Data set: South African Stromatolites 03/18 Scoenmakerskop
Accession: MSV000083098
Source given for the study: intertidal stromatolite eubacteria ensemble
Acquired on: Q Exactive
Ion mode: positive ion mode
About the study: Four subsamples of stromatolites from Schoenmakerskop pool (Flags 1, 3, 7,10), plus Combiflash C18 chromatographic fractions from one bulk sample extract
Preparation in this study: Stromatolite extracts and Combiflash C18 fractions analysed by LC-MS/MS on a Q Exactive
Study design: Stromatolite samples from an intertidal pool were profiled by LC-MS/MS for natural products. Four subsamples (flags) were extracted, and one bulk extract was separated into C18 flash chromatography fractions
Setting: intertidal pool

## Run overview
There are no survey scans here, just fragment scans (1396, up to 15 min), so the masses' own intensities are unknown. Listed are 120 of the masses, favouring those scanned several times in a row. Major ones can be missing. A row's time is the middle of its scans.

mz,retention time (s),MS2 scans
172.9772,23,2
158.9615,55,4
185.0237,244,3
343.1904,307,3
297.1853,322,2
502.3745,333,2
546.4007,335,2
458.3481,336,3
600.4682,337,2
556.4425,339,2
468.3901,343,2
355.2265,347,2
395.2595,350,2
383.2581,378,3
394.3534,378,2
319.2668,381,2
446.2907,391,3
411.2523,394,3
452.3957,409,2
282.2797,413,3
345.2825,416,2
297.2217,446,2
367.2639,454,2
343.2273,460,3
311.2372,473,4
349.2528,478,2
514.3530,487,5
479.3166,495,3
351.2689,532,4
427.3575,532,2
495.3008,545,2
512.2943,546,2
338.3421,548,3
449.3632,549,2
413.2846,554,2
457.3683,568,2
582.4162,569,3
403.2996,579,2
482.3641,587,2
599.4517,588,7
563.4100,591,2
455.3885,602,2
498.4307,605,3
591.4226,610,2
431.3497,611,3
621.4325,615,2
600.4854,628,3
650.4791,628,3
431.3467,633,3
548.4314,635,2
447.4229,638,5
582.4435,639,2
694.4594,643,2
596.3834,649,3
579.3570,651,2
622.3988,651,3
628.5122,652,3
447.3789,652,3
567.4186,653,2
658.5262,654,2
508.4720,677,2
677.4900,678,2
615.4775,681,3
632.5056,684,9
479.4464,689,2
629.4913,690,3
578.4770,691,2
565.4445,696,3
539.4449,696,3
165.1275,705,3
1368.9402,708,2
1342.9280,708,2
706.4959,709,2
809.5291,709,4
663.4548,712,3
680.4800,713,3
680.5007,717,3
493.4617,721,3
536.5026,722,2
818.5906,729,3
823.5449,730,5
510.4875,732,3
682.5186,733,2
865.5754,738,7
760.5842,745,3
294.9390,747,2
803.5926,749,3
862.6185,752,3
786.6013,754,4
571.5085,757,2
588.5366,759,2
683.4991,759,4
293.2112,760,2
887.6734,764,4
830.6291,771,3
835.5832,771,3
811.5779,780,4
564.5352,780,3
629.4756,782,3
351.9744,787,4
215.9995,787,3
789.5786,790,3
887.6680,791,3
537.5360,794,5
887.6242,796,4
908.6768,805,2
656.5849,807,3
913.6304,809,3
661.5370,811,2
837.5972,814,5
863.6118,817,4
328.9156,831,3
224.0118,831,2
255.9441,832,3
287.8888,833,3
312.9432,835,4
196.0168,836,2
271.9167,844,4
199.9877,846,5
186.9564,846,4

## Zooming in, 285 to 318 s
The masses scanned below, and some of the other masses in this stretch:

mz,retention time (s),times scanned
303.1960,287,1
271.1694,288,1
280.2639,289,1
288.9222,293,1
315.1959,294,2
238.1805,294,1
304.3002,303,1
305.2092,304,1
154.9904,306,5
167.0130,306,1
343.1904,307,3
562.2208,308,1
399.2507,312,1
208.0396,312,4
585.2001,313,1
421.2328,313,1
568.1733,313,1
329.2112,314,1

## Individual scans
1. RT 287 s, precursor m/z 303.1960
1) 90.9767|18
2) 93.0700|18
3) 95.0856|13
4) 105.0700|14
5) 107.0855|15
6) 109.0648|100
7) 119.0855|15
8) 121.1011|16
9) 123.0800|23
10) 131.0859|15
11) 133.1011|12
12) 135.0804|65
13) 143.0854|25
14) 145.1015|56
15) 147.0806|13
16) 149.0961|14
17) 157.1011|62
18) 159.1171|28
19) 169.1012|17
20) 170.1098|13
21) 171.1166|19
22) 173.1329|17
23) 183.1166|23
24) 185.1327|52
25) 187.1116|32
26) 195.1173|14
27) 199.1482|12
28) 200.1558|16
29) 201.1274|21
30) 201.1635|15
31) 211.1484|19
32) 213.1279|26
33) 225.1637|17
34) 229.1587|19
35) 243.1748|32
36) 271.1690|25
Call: Composition C19H27O3+; not identified further. Confidence 1.00.
Assigned peaks: 93.0700 C7H9+; 95.0856 C7H11+; 105.0700 C8H9+; 107.0855 C8H11+; 109.0648 C7H9O+; 119.0855 C9H11+; 123.0800 C8H11O+; 131.0859 C10H11+; 133.1011 C10H13+; 135.0804 C9H11O+; 143.0854 C11H11+; 145.1015 C11H13+; 147.0806 C10H11O+; 149.0961 C10H13O+; 157.1011 C12H13+; 159.1171 C12H15+; 169.1012 C13H13+; 170.1098 C13H14+•; 171.1166 C13H15+; 173.1329 C13H17+; 183.1166 C14H15+; 185.1327 C14H17+; 187.1116 C13H15O+; 199.1482 C15H19+; 200.1558 C15H20+•; 201.1274 C14H17O+; 201.1635 C15H21+; 211.1484 C16H19+ (C3H8O3 lost); 213.1279 C15H17O+ (C4H10O2 lost); 225.1637 C17H21+ (C2H6O3 lost); 229.1587 C16H21O+ (C3H6O2 lost); 243.1748 C17H23O+ (C2H4O2 lost); 271.1690 C18H23O2+ (CH4O lost)

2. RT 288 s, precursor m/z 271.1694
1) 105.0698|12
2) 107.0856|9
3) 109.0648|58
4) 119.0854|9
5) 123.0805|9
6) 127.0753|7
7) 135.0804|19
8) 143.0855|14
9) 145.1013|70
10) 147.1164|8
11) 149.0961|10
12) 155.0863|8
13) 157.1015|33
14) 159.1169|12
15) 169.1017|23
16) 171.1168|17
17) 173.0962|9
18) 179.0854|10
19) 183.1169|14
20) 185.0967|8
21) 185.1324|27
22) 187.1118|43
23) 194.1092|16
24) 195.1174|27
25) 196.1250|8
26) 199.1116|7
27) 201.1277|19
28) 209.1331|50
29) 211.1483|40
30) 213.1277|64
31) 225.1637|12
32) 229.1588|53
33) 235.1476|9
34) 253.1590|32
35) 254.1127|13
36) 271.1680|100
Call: Composition C18H23O2+; not identified further. Confidence 1.00.
Assigned peaks: 105.0698 C8H9+; 107.0856 C8H11+; 109.0648 C7H9O+; 119.0854 C9H11+; 123.0805 C8H11O+; 127.0753 C7H11O2+; 135.0804 C9H11O+; 143.0855 C11H11+; 145.1013 C11H13+; 147.1164 C11H15+; 149.0961 C10H13O+; 155.0863 C12H11+; 157.1015 C12H13+; 159.1169 C12H15+; 169.1017 C13H13+; 171.1168 C13H15+; 173.0962 C12H13O+ (C6H10O lost); 183.1169 C14H15+ (C4H8O2 lost); 185.0967 C13H13O+ (C5H10O lost); 185.1324 C14H17+ (C4H6O2 lost); 187.1118 C13H15O+ (C5H8O lost); 194.1092 C15H14+•; 195.1174 C15H15+ (C3H8O2 lost); 196.1250 C15H16+•; 199.1116 C14H15O+ (C4H8O lost); 201.1277 C14H17O+ (C4H6O lost); 209.1331 C16H17+ (C2H6O2 lost); 211.1483 C16H19+ (C2H4O2 lost); 213.1277 C15H17O+ (C3H6O lost); 225.1637 C17H21+ (CH2O2 lost); 229.1588 C16H21O+ (C2H2O lost); 235.1476 C18H19+ (2 H2O lost); 253.1590 C18H21O+ (H2O lost); 271.1680 precursor

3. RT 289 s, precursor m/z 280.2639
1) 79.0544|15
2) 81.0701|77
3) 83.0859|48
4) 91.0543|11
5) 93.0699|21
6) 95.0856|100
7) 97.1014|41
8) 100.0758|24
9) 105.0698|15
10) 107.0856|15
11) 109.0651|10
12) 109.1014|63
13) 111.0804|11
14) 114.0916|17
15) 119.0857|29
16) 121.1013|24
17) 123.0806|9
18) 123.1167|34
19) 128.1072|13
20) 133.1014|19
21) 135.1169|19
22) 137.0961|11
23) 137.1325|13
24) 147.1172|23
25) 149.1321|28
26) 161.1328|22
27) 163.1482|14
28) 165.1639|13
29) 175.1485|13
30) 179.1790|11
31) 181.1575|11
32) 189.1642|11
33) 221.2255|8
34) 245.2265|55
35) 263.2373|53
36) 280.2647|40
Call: Composition C18H34NO+; not identified further. Confidence 0.99.
Assigned peaks: 79.0544 C6H7+; 81.0701 C6H9+; 83.0859 C6H11+; 91.0543 C7H7+; 93.0699 C7H9+; 95.0856 C7H11+; 97.1014 C7H13+; 100.0758 C5H10NO+; 105.0698 C8H9+; 107.0856 C8H11+; 109.0651 C7H9O+; 109.1014 C8H13+; 111.0804 C7H11O+; 114.0916 C6H12NO+; 119.0857 C9H11+; 123.0806 C8H11O+; 123.1167 C9H15+; 128.1072 C7H14NO+; 133.1014 C10H13+; 135.1169 C10H15+; 137.0961 C9H13O+; 137.1325 C10H17+; 147.1172 C11H15+; 149.1321 C11H17+; 163.1482 C12H19+; 165.1639 C12H21+; 179.1790 C13H23+; 245.2265 C18H29+ (H2O + NH3 lost); 263.2373 C18H31O+ (NH3 lost); 280.2647 precursor

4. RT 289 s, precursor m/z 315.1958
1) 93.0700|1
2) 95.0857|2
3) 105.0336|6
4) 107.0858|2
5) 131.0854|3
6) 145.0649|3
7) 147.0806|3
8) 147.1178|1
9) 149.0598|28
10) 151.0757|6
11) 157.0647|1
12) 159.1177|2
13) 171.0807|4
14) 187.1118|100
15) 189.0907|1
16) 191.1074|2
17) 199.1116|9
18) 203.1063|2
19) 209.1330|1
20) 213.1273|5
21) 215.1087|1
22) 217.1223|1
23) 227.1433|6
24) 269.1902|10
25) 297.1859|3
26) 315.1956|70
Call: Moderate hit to 1,4a-dimethyl-9-oxo-7-propan-2-yl-3,4,10,10a-tetrahydro-2H-phenanthrene-1-carboxylic acid, c1(C(C)C)ccc2c(c1)C(=O)CC1C(C)(C(=O)O)CCCC21C; C20H26O3 as [M+H]+. The formula is firmer than the structure. Class: Lipids and lipid-like molecules / Prenol lipids.
Assigned peaks: 131.0854 C10H11+; 145.0649 C10H9O+; 147.0806 C10H11O+; 171.0807 C12H11O+; 187.1118 C13H15O+; 199.1116 C14H15O+; 209.1330 C16H17+; 213.1273 C15H17O+; 227.1433 C16H19O+ (C4H8O2 lost); 269.1902 C19H25O+ (CH2O2 lost); 315.1956 precursor

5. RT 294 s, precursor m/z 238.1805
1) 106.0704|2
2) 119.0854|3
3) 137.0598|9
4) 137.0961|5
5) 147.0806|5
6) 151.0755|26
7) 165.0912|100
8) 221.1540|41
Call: Composition C14H24NO2+; not identified further. Confidence 1.00.
Assigned peaks: 137.0598 C8H9O2+; 137.0961 C9H13O+; 151.0755 C9H11O2+ (C5H13N lost); 165.0912 C10H13O2+ (C4H11N lost); 221.1540 C14H21O2+ (NH3 lost)

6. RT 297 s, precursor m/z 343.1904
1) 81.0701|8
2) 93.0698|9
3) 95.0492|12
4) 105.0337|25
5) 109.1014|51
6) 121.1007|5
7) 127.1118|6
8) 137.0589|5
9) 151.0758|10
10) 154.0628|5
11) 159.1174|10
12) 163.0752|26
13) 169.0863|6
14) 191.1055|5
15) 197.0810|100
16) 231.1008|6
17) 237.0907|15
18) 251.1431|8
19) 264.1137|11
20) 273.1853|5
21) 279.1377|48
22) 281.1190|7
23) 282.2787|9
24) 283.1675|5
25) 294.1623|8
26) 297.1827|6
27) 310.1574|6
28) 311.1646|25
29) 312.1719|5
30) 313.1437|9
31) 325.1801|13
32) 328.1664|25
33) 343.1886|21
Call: Composition C21H27O4+; not identified further. Confidence 0.99.
Assigned peaks: 81.0701 C6H9+; 93.0698 C7H9+; 95.0492 C6H7O+; 105.0337 C7H5O+; 109.1014 C8H13+; 127.1118 C8H15O+; 137.0589 C8H9O2+; 151.0758 C9H11O2+; 159.1174 C12H15+; 163.0752 C10H11O2+; 169.0863 C9H13O3+; 197.0810 C10H13O4+; 231.1008 C14H15O3+; 251.1431 C18H19O+ (C3H8O3 lost); 264.1137 C18H16O2+•; 273.1853 C18H25O2+ (C3H2O2 lost); 279.1377 C19H19O2+; 311.1646 C20H23O3+ (CH4O lost); 313.1437 C19H21O4+ (C2H6 lost); 325.1801 C21H25O3+ (H2O lost); 328.1664 C20H24O4+•; 343.1886 precursor

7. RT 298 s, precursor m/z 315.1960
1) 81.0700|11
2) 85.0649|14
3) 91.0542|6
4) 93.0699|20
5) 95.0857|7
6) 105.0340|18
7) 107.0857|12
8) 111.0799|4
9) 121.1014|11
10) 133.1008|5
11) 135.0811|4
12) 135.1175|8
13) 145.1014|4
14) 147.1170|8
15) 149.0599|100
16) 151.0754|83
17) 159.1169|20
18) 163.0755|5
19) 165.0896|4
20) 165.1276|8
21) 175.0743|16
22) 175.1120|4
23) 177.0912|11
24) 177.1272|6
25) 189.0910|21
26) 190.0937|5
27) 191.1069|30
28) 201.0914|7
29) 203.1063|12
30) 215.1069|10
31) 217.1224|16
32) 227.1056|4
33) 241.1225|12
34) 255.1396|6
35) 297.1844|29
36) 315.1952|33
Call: Composition C20H27O3+; not identified further. Confidence 0.98.
Assigned peaks: 81.0700 C6H9+; 85.0649 C5H9O+; 91.0542 C7H7+; 93.0699 C7H9+; 95.0857 C7H11+; 105.0340 C7H5O+; 107.0857 C8H11+; 111.0799 C7H11O+; 133.1008 C10H13+; 135.1175 C10H15+; 145.1014 C11H13+; 147.1170 C11H15+; 149.0599 C9H9O2+; 151.0754 C9H11O2+; 159.1169 C12H15+; 163.0755 C10H11O2+; 165.1276 C11H17O+; 177.0912 C11H13O2+; 177.1272 C12H17O+; 189.0910 C12H13O2+; 191.1069 C12H15O2+; 201.0914 C13H13O2+; 203.1063 C13H15O2+; 215.1069 C14H15O2+; 217.1224 C14H17O2+ (C6H10O lost); 241.1225 C16H17O2+ (C4H10O lost); 297.1844 C20H25O2+ (H2O lost); 315.1952 precursor

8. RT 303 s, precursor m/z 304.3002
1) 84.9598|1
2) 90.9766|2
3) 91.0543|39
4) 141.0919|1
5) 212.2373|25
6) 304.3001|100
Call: [M]+ of C21H38N; probably Benzododecinium, CCCCCCCCCCCC[N+](C)(C)Cc1ccccc1 or a near isomer. Confidence 0.82. Likely class: Benzene and substituted derivatives.
Assigned peaks: 91.0543 C7H7+; 212.2373 C14H30N+ (C7H8 lost); 304.3001 precursor

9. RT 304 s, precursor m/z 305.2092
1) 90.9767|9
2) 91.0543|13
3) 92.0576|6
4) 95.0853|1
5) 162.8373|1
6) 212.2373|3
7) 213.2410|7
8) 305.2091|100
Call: Composition C17H30NaO3+; not identified further. This ion alone may not settle the call.

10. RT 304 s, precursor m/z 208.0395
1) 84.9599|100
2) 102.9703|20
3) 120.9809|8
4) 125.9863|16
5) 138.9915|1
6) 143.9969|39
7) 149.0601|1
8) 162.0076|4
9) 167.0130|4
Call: Probably not a sample metabolite as such: calcium adduct ion, CaC7H10N3O2+. Confidence 0.80.

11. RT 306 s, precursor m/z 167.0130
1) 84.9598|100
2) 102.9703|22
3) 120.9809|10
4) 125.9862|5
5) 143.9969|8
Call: Likely inorganic or metal-containing ion. Confidence 0.80.

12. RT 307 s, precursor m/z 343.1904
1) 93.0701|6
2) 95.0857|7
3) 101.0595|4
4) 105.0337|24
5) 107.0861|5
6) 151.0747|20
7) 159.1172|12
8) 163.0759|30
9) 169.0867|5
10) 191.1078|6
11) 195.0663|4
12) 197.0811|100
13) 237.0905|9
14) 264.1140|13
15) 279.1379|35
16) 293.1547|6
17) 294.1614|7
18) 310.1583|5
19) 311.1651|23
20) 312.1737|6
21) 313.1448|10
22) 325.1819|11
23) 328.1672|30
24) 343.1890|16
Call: Composition C21H27O4+; not identified further. Confidence 0.99.
Assigned peaks: 93.0701 C7H9+; 95.0857 C7H11+; 101.0595 C5H9O2+; 105.0337 C7H5O+; 107.0861 C8H11+; 151.0747 C9H11O2+; 159.1172 C12H15+; 163.0759 C10H11O2+; 169.0867 C9H13O3+; 191.1078 C12H15O2+; 195.0663 C10H11O4+; 197.0811 C10H13O4+; 264.1140 C18H16O2+•; 279.1379 C19H19O2+; 293.1547 C20H21O2+; 311.1651 C20H23O3+ (CH4O lost); 313.1448 C19H21O4+ (C2H6 lost); 328.1672 C20H24O4+•; 343.1890 precursor

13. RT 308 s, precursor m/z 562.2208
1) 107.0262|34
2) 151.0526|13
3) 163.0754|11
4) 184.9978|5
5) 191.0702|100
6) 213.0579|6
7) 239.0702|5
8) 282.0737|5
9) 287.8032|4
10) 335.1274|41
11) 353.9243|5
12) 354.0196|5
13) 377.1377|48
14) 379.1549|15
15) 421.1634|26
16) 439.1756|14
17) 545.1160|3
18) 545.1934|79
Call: Losses from the precursor: NH3 to 545.1934. Ranked ion formulas (unconfirmed): C28H37NO9P+ 0.19; C30H37KNO7+ 0.14.

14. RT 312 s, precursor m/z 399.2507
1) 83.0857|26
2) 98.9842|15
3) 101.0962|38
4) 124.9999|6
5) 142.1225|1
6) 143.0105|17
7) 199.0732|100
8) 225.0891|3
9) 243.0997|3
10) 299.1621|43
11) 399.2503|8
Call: [M+H]+, C18H39O7P, CCCCOCCOP(=O)(OCCOCCCC)OCCOCCCC, Tri(butoxyethyl)phosphate [level 2]. Belongs to Organic acids and derivatives / Organic phosphoric acids and derivatives.
Assigned peaks: 83.0857 C6H11+; 98.9842 H4O4P+; 101.0962 C6H13O+; 124.9999 C2H6O4P+; 143.0105 C2H8O5P+; 199.0732 C6H16O5P+; 225.0891 C8H18O5P+; 243.0997 C8H20O6P+; 299.1621 C12H28O6P+; 399.2503 precursor

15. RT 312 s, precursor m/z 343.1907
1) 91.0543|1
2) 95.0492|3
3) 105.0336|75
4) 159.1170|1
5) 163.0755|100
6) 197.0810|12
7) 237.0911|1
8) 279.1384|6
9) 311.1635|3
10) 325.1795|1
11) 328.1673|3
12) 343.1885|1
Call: Composition C21H27O4+; not identified further. Confidence 1.00.
Assigned peaks: 105.0336 C7H5O+; 163.0755 C10H11O2+; 197.0810 C10H13O4+; 279.1384 C19H19O2+; 343.1885 precursor

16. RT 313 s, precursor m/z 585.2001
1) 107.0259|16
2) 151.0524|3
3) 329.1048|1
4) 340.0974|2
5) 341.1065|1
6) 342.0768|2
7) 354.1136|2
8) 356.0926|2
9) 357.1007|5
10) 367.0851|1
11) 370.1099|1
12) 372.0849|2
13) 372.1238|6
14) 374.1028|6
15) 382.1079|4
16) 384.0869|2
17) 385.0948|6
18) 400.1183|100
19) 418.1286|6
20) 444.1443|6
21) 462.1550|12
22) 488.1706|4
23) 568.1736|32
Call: Best ion formula, uncertain: C26H32F3N4O6S+. This ion alone may not settle the call. Confidence 0.76.
Assigned peaks: 107.0259 C2H4FN2O2+; 568.1736 C26H29F3N3O6S+ (NH3 lost)

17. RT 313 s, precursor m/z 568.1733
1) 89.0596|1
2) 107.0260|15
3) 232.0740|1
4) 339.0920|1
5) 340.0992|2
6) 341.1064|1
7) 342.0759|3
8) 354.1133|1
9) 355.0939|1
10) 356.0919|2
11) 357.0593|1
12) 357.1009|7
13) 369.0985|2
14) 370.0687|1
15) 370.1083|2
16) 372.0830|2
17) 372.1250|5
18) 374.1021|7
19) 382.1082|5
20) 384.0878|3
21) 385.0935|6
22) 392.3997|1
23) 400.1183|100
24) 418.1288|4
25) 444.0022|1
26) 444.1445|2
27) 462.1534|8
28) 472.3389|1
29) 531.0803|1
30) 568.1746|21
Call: Best ion formula, uncertain: C26H29F3N3O6S+. Confidence 0.83.
Chance of each structure for C26H25F3N2O6S [M+NH4]+: Cc1c(Cc2ccccc2S(=O)(=O)N2CCOCC2)c(C(=O)C(F)(F)F)c(-c2ccccc2)n1CC(=O)O: 14%; something else: 86%
Assigned peaks: 107.0260 C2H4FN2O2+; 568.1746 precursor

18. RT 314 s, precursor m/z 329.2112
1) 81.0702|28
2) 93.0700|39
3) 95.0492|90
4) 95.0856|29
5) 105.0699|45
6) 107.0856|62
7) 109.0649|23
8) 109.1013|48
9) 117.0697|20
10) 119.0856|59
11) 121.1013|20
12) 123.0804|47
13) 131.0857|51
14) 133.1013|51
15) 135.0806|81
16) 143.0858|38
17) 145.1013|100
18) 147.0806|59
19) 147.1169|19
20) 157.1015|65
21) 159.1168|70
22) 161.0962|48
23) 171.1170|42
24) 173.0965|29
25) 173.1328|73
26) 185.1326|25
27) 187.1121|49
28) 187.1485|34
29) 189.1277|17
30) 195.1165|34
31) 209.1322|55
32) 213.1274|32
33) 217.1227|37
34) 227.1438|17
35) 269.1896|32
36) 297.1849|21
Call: Composition C21H29O3+; not identified further. Confidence 1.00.
Assigned peaks: 81.0702 C6H9+; 93.0700 C7H9+; 95.0492 C6H7O+; 95.0856 C7H11+; 105.0699 C8H9+; 107.0856 C8H11+; 109.0649 C7H9O+; 109.1013 C8H13+; 117.0697 C9H9+; 119.0856 C9H11+; 123.0804 C8H11O+; 131.0857 C10H11+; 133.1013 C10H13+; 135.0806 C9H11O+; 143.0858 C11H11+; 145.1013 C11H13+; 147.0806 C10H11O+; 147.1169 C11H15+; 157.1015 C12H13+; 159.1168 C12H15+; 161.0962 C11H13O+; 171.1170 C13H15+; 173.0965 C12H13O+; 173.1328 C13H17+; 185.1326 C14H17+; 187.1121 C13H15O+; 187.1485 C14H19+; 189.1277 C13H17O+; 195.1165 C15H15+; 209.1322 C16H17+; 213.1274 C15H17O+; 217.1227 C14H17O2+; 227.1438 C16H19O+; 269.1896 C19H25O+ (C2H4O2 lost); 297.1849 C20H25O2+ (CH4O lost)

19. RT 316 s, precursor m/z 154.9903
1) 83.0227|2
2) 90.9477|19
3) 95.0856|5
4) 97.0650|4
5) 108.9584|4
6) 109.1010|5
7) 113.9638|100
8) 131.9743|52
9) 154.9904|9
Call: Probably not a sample metabolite as such: iron adduct ion, FeC4H7N2O+. Confidence 0.92.

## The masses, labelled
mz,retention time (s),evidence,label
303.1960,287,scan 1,C19H27O3+
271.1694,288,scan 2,C18H23O2+
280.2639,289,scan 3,C18H34NO+
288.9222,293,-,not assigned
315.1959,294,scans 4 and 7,"tentatively 1,4a-dimethyl-9-oxo-7-propan-2-yl-3,4,10,10a-tetrahydro-2H-phenanthrene-1-carboxylic acid or an isomer, C20H26O3 [M+H]+"
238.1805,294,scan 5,C14H24NO2+
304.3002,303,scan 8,"likely Benzododecinium or an isomer, C21H38N [M]+, usually a lab contaminant"
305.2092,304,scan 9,probably C17H30NaO3+
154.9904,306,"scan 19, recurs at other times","probably an iron adduct ion (perhaps background, or a peak's tail)"
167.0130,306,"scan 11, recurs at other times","probably an inorganic or metal-containing ion (perhaps background, or a peak's tail)"
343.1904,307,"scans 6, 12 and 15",C21H27O4+
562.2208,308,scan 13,not assigned
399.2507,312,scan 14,"putatively Tri(butoxyethyl)phosphate, C18H39O7P [M+H]+, usually a lab contaminant"
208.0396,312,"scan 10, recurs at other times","probably a calcium adduct ion (perhaps background, or a peak's tail)"
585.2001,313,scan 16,tentatively C26H32F3N4O6S+
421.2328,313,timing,"probably [M+Na]+ of the molecule that gives 399.2507 (putatively Tri(butoxyethyl)phosphate), usually a lab contaminant"
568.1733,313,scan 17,tentatively C26H29F3N3O6S+
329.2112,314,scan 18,C21H29O3+

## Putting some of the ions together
- At 312 s, 2 masses probably come from one molecule, putatively Tri(butoxyethyl)phosphate (C18H39O7P), usually a lab contaminant: 399.2507 [M+H]+ and 421.2328 [M+Na]+.